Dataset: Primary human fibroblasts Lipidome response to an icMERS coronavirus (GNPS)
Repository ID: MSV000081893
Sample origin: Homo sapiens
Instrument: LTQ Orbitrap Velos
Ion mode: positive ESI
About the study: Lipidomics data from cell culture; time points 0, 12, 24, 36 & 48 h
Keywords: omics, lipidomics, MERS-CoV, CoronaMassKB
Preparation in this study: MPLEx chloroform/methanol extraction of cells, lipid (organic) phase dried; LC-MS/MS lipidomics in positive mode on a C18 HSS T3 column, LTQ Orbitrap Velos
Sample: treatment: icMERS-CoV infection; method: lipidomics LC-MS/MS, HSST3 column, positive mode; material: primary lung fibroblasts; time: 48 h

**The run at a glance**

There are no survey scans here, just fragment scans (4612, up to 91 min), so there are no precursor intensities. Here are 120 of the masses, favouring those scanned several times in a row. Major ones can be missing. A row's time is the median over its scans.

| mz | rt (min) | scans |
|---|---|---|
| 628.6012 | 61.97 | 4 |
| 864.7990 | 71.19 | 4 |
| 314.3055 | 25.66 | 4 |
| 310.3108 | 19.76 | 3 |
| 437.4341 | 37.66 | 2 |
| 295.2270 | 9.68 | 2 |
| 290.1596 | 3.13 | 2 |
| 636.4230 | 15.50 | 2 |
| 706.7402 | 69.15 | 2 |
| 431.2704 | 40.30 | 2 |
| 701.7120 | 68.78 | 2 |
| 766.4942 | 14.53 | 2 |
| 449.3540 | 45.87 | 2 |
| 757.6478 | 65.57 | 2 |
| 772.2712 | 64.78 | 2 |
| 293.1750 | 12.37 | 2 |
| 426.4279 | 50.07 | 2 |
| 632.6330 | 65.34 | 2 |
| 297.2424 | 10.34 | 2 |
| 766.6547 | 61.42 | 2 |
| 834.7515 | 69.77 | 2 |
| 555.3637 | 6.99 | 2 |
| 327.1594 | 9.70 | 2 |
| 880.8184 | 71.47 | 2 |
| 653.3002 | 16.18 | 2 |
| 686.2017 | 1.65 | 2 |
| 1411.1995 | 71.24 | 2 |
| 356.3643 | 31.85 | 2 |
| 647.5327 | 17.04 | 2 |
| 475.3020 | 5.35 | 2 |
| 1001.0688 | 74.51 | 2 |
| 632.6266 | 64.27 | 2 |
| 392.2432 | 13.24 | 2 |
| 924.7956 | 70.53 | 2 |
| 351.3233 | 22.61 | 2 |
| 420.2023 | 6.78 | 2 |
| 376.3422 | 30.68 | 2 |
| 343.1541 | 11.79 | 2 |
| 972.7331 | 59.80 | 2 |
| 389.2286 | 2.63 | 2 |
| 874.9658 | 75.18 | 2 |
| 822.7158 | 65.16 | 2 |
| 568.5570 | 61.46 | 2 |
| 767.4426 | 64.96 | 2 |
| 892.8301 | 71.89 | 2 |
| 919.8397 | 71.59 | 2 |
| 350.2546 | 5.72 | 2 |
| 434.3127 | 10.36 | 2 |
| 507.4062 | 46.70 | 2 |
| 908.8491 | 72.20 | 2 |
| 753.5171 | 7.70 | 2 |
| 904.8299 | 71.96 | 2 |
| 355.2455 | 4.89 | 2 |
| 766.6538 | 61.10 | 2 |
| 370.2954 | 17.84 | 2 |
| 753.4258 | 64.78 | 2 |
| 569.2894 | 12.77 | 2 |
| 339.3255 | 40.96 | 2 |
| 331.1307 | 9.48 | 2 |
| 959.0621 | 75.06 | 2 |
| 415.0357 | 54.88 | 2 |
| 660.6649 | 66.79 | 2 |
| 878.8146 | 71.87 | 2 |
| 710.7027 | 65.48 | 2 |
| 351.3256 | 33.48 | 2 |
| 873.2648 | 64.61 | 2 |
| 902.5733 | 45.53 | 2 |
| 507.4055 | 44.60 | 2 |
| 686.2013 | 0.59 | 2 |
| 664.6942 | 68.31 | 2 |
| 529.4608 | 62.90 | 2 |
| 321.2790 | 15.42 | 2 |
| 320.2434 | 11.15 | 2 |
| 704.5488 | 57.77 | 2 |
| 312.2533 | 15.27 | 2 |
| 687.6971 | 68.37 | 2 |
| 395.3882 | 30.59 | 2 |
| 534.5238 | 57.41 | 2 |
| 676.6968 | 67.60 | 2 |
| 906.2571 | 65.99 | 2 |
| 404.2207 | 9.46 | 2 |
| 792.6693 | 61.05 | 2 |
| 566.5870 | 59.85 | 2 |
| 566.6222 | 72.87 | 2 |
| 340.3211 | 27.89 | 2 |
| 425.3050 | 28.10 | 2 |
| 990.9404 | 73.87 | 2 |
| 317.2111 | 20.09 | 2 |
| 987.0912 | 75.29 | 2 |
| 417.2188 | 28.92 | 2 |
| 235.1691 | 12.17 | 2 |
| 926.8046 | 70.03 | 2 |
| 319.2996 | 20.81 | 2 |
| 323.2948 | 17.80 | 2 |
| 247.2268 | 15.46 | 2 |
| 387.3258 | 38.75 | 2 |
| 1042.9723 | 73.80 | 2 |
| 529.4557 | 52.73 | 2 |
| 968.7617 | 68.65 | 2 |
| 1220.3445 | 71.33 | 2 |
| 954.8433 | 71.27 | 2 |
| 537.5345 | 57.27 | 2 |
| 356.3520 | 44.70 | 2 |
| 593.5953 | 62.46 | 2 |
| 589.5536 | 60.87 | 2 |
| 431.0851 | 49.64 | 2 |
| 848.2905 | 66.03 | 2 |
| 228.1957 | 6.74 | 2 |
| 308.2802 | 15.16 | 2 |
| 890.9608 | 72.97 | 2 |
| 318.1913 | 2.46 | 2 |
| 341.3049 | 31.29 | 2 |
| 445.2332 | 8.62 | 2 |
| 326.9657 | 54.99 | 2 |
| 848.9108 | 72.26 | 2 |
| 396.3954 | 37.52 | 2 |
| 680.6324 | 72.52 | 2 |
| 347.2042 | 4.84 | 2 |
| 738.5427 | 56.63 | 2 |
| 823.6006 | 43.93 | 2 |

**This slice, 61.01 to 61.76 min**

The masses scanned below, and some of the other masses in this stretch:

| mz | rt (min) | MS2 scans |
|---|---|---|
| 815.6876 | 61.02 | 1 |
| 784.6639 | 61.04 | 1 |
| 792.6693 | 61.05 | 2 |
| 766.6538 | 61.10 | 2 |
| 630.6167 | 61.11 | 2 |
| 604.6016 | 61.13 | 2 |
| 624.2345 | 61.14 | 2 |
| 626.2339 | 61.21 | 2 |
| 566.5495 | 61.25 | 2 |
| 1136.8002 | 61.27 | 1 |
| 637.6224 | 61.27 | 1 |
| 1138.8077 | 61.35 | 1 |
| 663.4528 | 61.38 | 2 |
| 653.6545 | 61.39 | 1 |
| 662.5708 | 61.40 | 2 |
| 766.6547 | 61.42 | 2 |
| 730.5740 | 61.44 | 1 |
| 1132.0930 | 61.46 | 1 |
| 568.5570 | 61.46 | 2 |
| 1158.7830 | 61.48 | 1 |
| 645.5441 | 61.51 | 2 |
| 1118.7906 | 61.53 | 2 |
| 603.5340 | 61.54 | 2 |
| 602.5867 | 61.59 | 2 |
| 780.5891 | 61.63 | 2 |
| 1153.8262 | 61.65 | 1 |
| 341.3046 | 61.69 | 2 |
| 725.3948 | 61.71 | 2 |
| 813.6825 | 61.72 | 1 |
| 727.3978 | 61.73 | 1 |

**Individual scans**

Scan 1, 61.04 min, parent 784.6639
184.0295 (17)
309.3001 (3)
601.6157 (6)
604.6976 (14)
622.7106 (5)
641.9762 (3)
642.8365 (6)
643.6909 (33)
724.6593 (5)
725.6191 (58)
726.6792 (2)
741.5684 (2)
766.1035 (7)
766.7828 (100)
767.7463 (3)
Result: Best ion formula, uncertain: C46H90NO8+. A better scan would help confirm this. Some main peaks are unassigned, so the spectrum may be mixed.

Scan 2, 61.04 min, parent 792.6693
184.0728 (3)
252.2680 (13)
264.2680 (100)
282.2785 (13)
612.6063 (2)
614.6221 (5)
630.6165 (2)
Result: Tentatively the lipid HexCer 42:2;O2 (C48H91NO8, [M+H-H2O]+).
Peaks:
  m/z 614.6221 C42H80NO+
  m/z 282.2785 C18H36NO+
  m/z 264.2680 C18H34N+
  m/z 252.2680 C17H34N+

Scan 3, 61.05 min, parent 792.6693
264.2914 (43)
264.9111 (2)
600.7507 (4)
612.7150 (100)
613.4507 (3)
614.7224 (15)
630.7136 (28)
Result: The ion is C48H90NO7+. A better scan would help confirm this. Some main peaks are unassigned, so the spectrum may be mixed.

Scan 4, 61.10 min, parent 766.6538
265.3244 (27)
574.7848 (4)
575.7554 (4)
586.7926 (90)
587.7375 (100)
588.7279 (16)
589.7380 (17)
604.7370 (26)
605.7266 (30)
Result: The ion is C46H88NO7+. A better scan would help confirm this. Some main peaks are unassigned, so the spectrum may be mixed.

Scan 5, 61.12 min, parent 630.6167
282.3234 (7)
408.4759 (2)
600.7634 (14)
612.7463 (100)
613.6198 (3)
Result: The ion is C42H80NO2+. A better scan would help confirm this. Some main peaks are unassigned, so the spectrum may be mixed.

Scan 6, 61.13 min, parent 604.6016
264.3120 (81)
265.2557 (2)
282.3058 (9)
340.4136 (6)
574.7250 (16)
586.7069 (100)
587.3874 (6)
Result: The ion is C40H78NO2+. A better scan would help confirm this. Some main peaks are unassigned, so the spectrum may be mixed.

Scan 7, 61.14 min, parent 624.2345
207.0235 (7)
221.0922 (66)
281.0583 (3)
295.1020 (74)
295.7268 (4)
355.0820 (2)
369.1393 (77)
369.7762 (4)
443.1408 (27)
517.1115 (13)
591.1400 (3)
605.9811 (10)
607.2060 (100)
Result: Likely siloxane background ion. A better scan would help confirm this.

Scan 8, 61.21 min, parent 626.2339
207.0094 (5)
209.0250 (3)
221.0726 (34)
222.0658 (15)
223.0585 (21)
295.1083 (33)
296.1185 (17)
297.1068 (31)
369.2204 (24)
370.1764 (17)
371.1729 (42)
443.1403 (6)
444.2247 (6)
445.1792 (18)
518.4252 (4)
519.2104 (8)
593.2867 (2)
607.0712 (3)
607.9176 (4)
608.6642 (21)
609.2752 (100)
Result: Likely siloxane background ion. A better scan would help confirm this.

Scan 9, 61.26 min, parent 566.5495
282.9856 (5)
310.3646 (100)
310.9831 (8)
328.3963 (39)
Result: Best ion formula, uncertain: C36H72NO3+. Some main peaks are unassigned, so the spectrum may be mixed.

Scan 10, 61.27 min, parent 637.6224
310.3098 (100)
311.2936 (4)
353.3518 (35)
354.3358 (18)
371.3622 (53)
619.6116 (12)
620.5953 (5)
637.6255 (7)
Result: Likely formula C40H80N2O3 ([M+H]+, ion C40H81N2O3+). Likely class: Fatty Acyls.
Peaks:
  m/z 637.6255 precursor
  m/z 620.5953 C40H78NO3+ (NH3 lost)
  m/z 619.6116 C40H79N2O2+ (H2O lost)
  m/z 371.3622 C22H47N2O2+
  m/z 354.3358 C22H44NO2+
  m/z 353.3518 C22H45N2O+
  m/z 310.3098 C20H40NO+
Chance of each structure for C40H80N2O3 [M+H]+:
  CCCCCCCCCCCCCCCCCC(=O)NCCN(CCO)C(=O)CCCCCCCCCCCCCCCCC (0.38)
  CCCCCCCCCCCCCCCCCC(=O)OCCN(CCN)C(=O)CCCCCCCCCCCCCCCCC (in silico) (0.07)
  something else (0.55)

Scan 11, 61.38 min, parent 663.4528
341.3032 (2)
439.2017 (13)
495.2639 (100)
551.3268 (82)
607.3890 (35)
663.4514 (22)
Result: [M+H]+ of C42H63O4P; probably Tris(2,4-di-tert-butylphenyl)phosphate, CC(C)(C)c1ccc(OP(=O)(Oc2ccc(C(C)(C)C)cc2C(C)(C)C)Oc2ccc(C(C)(C)C)cc2C(C)(C)C)c(C(C)(C)C)c1 or a near isomer. Likely class: Organic phosphoric acids and derivatives.
Peaks:
  m/z 663.4514 precursor
  m/z 607.3890 C38H56O4P+ (C4H8 lost)
  m/z 551.3268 C34H48O4P+
  m/z 495.2639 C30H40O4P+
  m/z 439.2017 C26H32O4P+
Chance of each structure for C42H63O4P [M+H]+:
  Tris(2,4-di-tert-butylphenyl)phosphate, CC(C)(C)c1ccc(OP(=O)(Oc2ccc(C(C)(C)C)cc2C(C)(C)C)Oc2ccc(C(C)(C)C)cc2C(C)(C)C)c(C(C)(C)C)c1 (0.40)
  tris(3,5-ditert-butylphenyl) phosphate, CC(C)(C)c1cc(OP(=O)(Oc2cc(C(C)(C)C)cc(C(C)(C)C)c2)Oc2cc(C(C)(C)C)cc(C(C)(C)C)c2)cc(C(C)(C)C)c1 (0.04)
  something else (0.56)

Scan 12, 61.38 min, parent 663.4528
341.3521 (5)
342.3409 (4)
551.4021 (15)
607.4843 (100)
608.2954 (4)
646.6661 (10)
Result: The ion is C42H64O4P+. A better scan would help confirm this. Some main peaks are unassigned, so the spectrum may be mixed.

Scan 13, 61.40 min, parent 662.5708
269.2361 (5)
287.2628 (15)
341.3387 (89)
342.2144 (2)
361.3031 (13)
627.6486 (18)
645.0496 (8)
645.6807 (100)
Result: Best ion formula, uncertain: C41H76NO5+. Another ion of the same compound would help confirm this. Some main peaks are unassigned, so the spectrum may be mixed.

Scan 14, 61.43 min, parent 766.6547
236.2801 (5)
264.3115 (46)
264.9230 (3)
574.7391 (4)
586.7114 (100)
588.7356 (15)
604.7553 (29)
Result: The ion is C46H88NO7+. A better scan would help confirm this. Some main peaks are unassigned, so the spectrum may be mixed.

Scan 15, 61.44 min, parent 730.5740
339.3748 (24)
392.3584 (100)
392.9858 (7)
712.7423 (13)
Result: Best ion formula, uncertain: C41H81NO7P+. A better scan would help confirm this.

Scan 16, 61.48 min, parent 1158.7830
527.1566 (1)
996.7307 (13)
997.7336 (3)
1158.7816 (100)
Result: Tentatively CCCCCCCCCCCCCC=CC(O)C(COC1OC(CO)C(O)C(OC2OC(CO)C(O)C(O)C2O)C1OC1OC(CO)C(O)C(O)C1O)NC(=O)CCCCCCCCCCCCCCCCCCCCCCC or a related isomer (C60H113NO18, [M+Na]+). Likely class: Sphingolipids.
Peaks:
  m/z 1158.7816 precursor
  m/z 996.7307 C54H103NNaO13+
Chance of each structure for C60H113NO18 [M+Na]+:
  CCCCCCCCCCCCCC=CC(O)C(COC1OC(CO)C(O)C(OC2OC(CO)C(O)C(O)C2O)C1OC1OC(CO)C(O)C(O)C1O)NC(=O)CCCCCCCCCCCCCCCCCCCCCCC (0.28)
  CCCCCCCCCCCCCC=CC(O)C(COC1OC(COC2OC(CO)C(OC3OC(CO)C(O)C(O)C3O)C(O)C2O)C(O)C(O)C1O)NC(=O)CCCCCCCCCCCCCCCCCCCCCCC (0.09)
  CCCCCCCCCCCCCC=CC(O)C(COC1OC(CO)C(OC2OC(CO)C(OC3OC(CO)C(O)C(O)C3O)C(O)C2O)C(O)C1O)NC(=O)CCCCCCCCCCCCCCCCCCCCCCC (0.07)
  iGb3Cer d18:1/24:0, CCCCCCCCCCCCCC=CC(O)C(COC1OC(CO)C(OC2OC(CO)C(O)C(OC3OC(CO)C(O)C(O)C3O)C2O)C(O)C1O)NC(=O)CCCCCCCCCCCCCCCCCCCCCCC (0.05)
  something else (0.51)

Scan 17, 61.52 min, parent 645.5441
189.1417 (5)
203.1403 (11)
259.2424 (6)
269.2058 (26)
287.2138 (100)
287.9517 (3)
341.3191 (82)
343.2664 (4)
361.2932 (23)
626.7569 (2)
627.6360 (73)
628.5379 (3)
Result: The ion is C41H73O5+. A better scan would help confirm this. Some main peaks are unassigned, so the spectrum may be mixed.

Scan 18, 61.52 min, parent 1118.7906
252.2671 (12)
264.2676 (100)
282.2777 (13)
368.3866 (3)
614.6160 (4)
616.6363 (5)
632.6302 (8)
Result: Tentatively CCCCCCCCCCCCCC=CC(O)C(COC1OC(CO)C(OC2OC(CO)C(OC3OC(CO)C(O)C(O)C3O)C(O)C2O)C(O)C1O)NC(=O)CCCCCCCCCCCCCCCCCCCCCCC or a related isomer (C60H113NO18, [M+H-H2O]+). Likely class: Sphingolipids.
Peaks:
  m/z 632.6302 C42H82NO2+
  m/z 616.6363 C42H82NO+
  m/z 282.2777 C18H36NO+
  m/z 264.2676 C18H34N+
  m/z 252.2671 C17H34N+
Chance of each structure for C60H113NO18 [M+H-H2O]+:
  CCCCCCCCCCCCCC=CC(O)C(COC1OC(CO)C(OC2OC(CO)C(OC3OC(CO)C(O)C(O)C3O)C(O)C2O)C(O)C1O)NC(=O)CCCCCCCCCCCCCCCCCCCCCCC (0.15)
  CCCCCCCCCCCCCC=CC(O)C(COC1OC(CO)C(O)C(OC2OC(CO)C(O)C(O)C2O)C1OC1OC(CO)C(O)C(O)C1O)NC(=O)CCCCCCCCCCCCCCCCCCCCCCC (0.07)
  CCCCCCCCCCCCCC=CC(O)C(COC1OC(COC2OC(CO)C(OC3OC(CO)C(O)C(O)C3O)C(O)C2O)C(O)C(O)C1O)NC(=O)CCCCCCCCCCCCCCCCCCCCCCC (0.06)
  iGb3Cer d18:1/24:0, CCCCCCCCCCCCCC=CC(O)C(COC1OC(CO)C(OC2OC(CO)C(O)C(OC3OC(CO)C(O)C(O)C3O)C2O)C(O)C1O)NC(=O)CCCCCCCCCCCCCCCCCCCCCCC (0.06)
  something else (0.66)

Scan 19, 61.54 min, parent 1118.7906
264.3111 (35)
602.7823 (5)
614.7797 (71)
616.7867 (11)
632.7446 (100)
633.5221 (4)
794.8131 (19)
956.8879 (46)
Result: The ion is C60H112NO17+. A better scan would help confirm this. Some main peaks are unassigned, so the spectrum may be mixed.

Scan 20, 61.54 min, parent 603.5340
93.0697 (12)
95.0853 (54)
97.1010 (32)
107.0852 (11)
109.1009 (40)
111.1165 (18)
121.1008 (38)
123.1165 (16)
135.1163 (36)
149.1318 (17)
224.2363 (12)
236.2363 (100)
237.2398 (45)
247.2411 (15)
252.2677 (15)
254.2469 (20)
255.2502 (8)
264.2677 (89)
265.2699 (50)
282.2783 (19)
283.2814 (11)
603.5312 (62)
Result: The ion is C39H71O4+. Some main peaks are unassigned, so the spectrum may be mixed.

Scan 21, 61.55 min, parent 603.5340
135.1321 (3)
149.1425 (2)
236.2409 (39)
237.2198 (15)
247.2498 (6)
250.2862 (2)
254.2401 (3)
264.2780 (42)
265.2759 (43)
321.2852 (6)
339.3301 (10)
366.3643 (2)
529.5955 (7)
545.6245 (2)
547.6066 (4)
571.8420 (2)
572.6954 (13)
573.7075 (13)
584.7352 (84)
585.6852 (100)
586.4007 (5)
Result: Best ion formula, uncertain: C39H71O4+. Some main peaks are unassigned, so the spectrum may be mixed.

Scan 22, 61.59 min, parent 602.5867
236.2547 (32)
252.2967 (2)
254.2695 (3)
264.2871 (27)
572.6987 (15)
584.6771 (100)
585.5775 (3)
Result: The ion is C40H76NO2+. A better scan would help confirm this. Some main peaks are unassigned, so the spectrum may be mixed.

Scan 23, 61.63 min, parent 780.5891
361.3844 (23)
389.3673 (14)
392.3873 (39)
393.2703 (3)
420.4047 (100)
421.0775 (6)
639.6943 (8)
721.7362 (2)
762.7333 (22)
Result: The ion is C45H83NO7P+. A better scan would help confirm this. Some main peaks are unassigned, so the spectrum may be mixed.

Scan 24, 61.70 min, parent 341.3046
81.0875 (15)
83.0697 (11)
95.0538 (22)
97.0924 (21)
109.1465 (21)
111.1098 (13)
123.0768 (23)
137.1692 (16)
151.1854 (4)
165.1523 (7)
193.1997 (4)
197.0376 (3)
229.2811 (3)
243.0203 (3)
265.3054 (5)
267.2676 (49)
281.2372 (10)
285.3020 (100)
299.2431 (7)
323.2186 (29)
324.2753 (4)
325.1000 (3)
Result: Best ion formula, uncertain: C21H41O3+. May be an in-source fragment.

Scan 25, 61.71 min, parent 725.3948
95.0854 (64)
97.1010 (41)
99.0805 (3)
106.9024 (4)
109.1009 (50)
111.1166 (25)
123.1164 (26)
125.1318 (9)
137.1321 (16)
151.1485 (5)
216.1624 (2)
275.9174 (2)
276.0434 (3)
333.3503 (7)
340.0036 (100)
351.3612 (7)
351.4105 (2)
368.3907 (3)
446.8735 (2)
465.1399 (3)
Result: By mass alone: 151.1485 C11H19+, 137.1321 C10H17+, 125.1318 C9H17+, 123.1164 C9H15+, 111.1166 C8H15+, 109.1009 C8H13+, 97.1010 C7H13+, 95.0854 C7H11+.

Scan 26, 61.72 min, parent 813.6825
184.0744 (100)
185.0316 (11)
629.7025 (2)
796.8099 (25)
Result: Fragments are those of a sphingomyelin. Mass fits SM 42:2;O2, C47H93N2O6P, as [M+H]+. Sum composition; the individual chains are not resolved.
Peaks:
  m/z 185.0316 C3H10N2O5P+

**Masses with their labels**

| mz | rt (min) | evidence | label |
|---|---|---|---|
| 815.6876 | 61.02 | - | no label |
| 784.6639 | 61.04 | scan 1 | tentatively C46H90NO8+ (the spectrum may be mixed) |
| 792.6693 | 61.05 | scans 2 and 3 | tentatively HexCer 42:2;O2, C48H91NO8 [M+H-H2O]+ |
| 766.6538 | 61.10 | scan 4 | probably C46H88NO7+ (the spectrum may be mixed) |
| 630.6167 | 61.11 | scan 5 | probably C42H80NO2+ (the spectrum may be mixed) |
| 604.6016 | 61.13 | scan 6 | probably C40H78NO2+ (the spectrum may be mixed) |
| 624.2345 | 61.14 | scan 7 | probably a siloxane background ion |
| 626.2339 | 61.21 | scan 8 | probably a siloxane background ion |
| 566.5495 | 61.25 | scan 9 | tentatively C36H72NO3+ (the spectrum may be mixed) |
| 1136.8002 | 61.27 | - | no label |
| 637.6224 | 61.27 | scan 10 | probably C40H80N2O3 [M+H]+ |
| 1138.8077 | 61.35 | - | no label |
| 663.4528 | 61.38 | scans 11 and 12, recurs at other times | likely Tris(2,4-di-tert-butylphenyl)phosphate or an isomer, C42H63O4P [M+H]+, usually a lab contaminant (perhaps background, or a peak's tail) |
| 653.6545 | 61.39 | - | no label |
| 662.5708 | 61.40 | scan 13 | tentatively C41H76NO5+ (the spectrum may be mixed) |
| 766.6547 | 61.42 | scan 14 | probably C46H88NO7+ (the spectrum may be mixed) |
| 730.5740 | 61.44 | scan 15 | tentatively C41H81NO7P+ |
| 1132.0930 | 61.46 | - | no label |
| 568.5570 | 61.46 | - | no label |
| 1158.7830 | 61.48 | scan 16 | tentatively CCCCCCCCCCCCCC=CC(O)C(COC1OC(CO)C(O)C(OC2OC(CO)C(O)C(O)C2O)C1OC1OC(CO)C(O)C(O)C1O)NC(=O)CCCCCCCCCCCCCCCCCCCCCCC or an isomer, C60H113NO18 [M+Na]+ |
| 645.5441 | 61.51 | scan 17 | probably C41H73O5+ (the spectrum may be mixed) |
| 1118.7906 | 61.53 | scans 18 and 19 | tentatively CCCCCCCCCCCCCC=CC(O)C(COC1OC(CO)C(OC2OC(CO)C(OC3OC(CO)C(O)C(O)C3O)C(O)C2O)C(O)C1O)NC(=O)CCCCCCCCCCCCCCCCCCCCCCC or an isomer, C60H113NO18 [M+H-H2O]+ |
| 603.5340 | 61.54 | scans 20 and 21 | probably C39H71O4+ (the spectrum may be mixed) |
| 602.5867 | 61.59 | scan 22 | probably C40H76NO2+ (the spectrum may be mixed) |
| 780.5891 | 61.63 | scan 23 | probably C45H83NO7P+ (the spectrum may be mixed) |
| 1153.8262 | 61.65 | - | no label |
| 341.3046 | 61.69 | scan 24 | tentatively C21H41O3+ |
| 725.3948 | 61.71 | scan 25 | no label |
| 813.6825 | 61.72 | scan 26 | SM 42:2;O2, C47H93N2O6P [M+H]+ |
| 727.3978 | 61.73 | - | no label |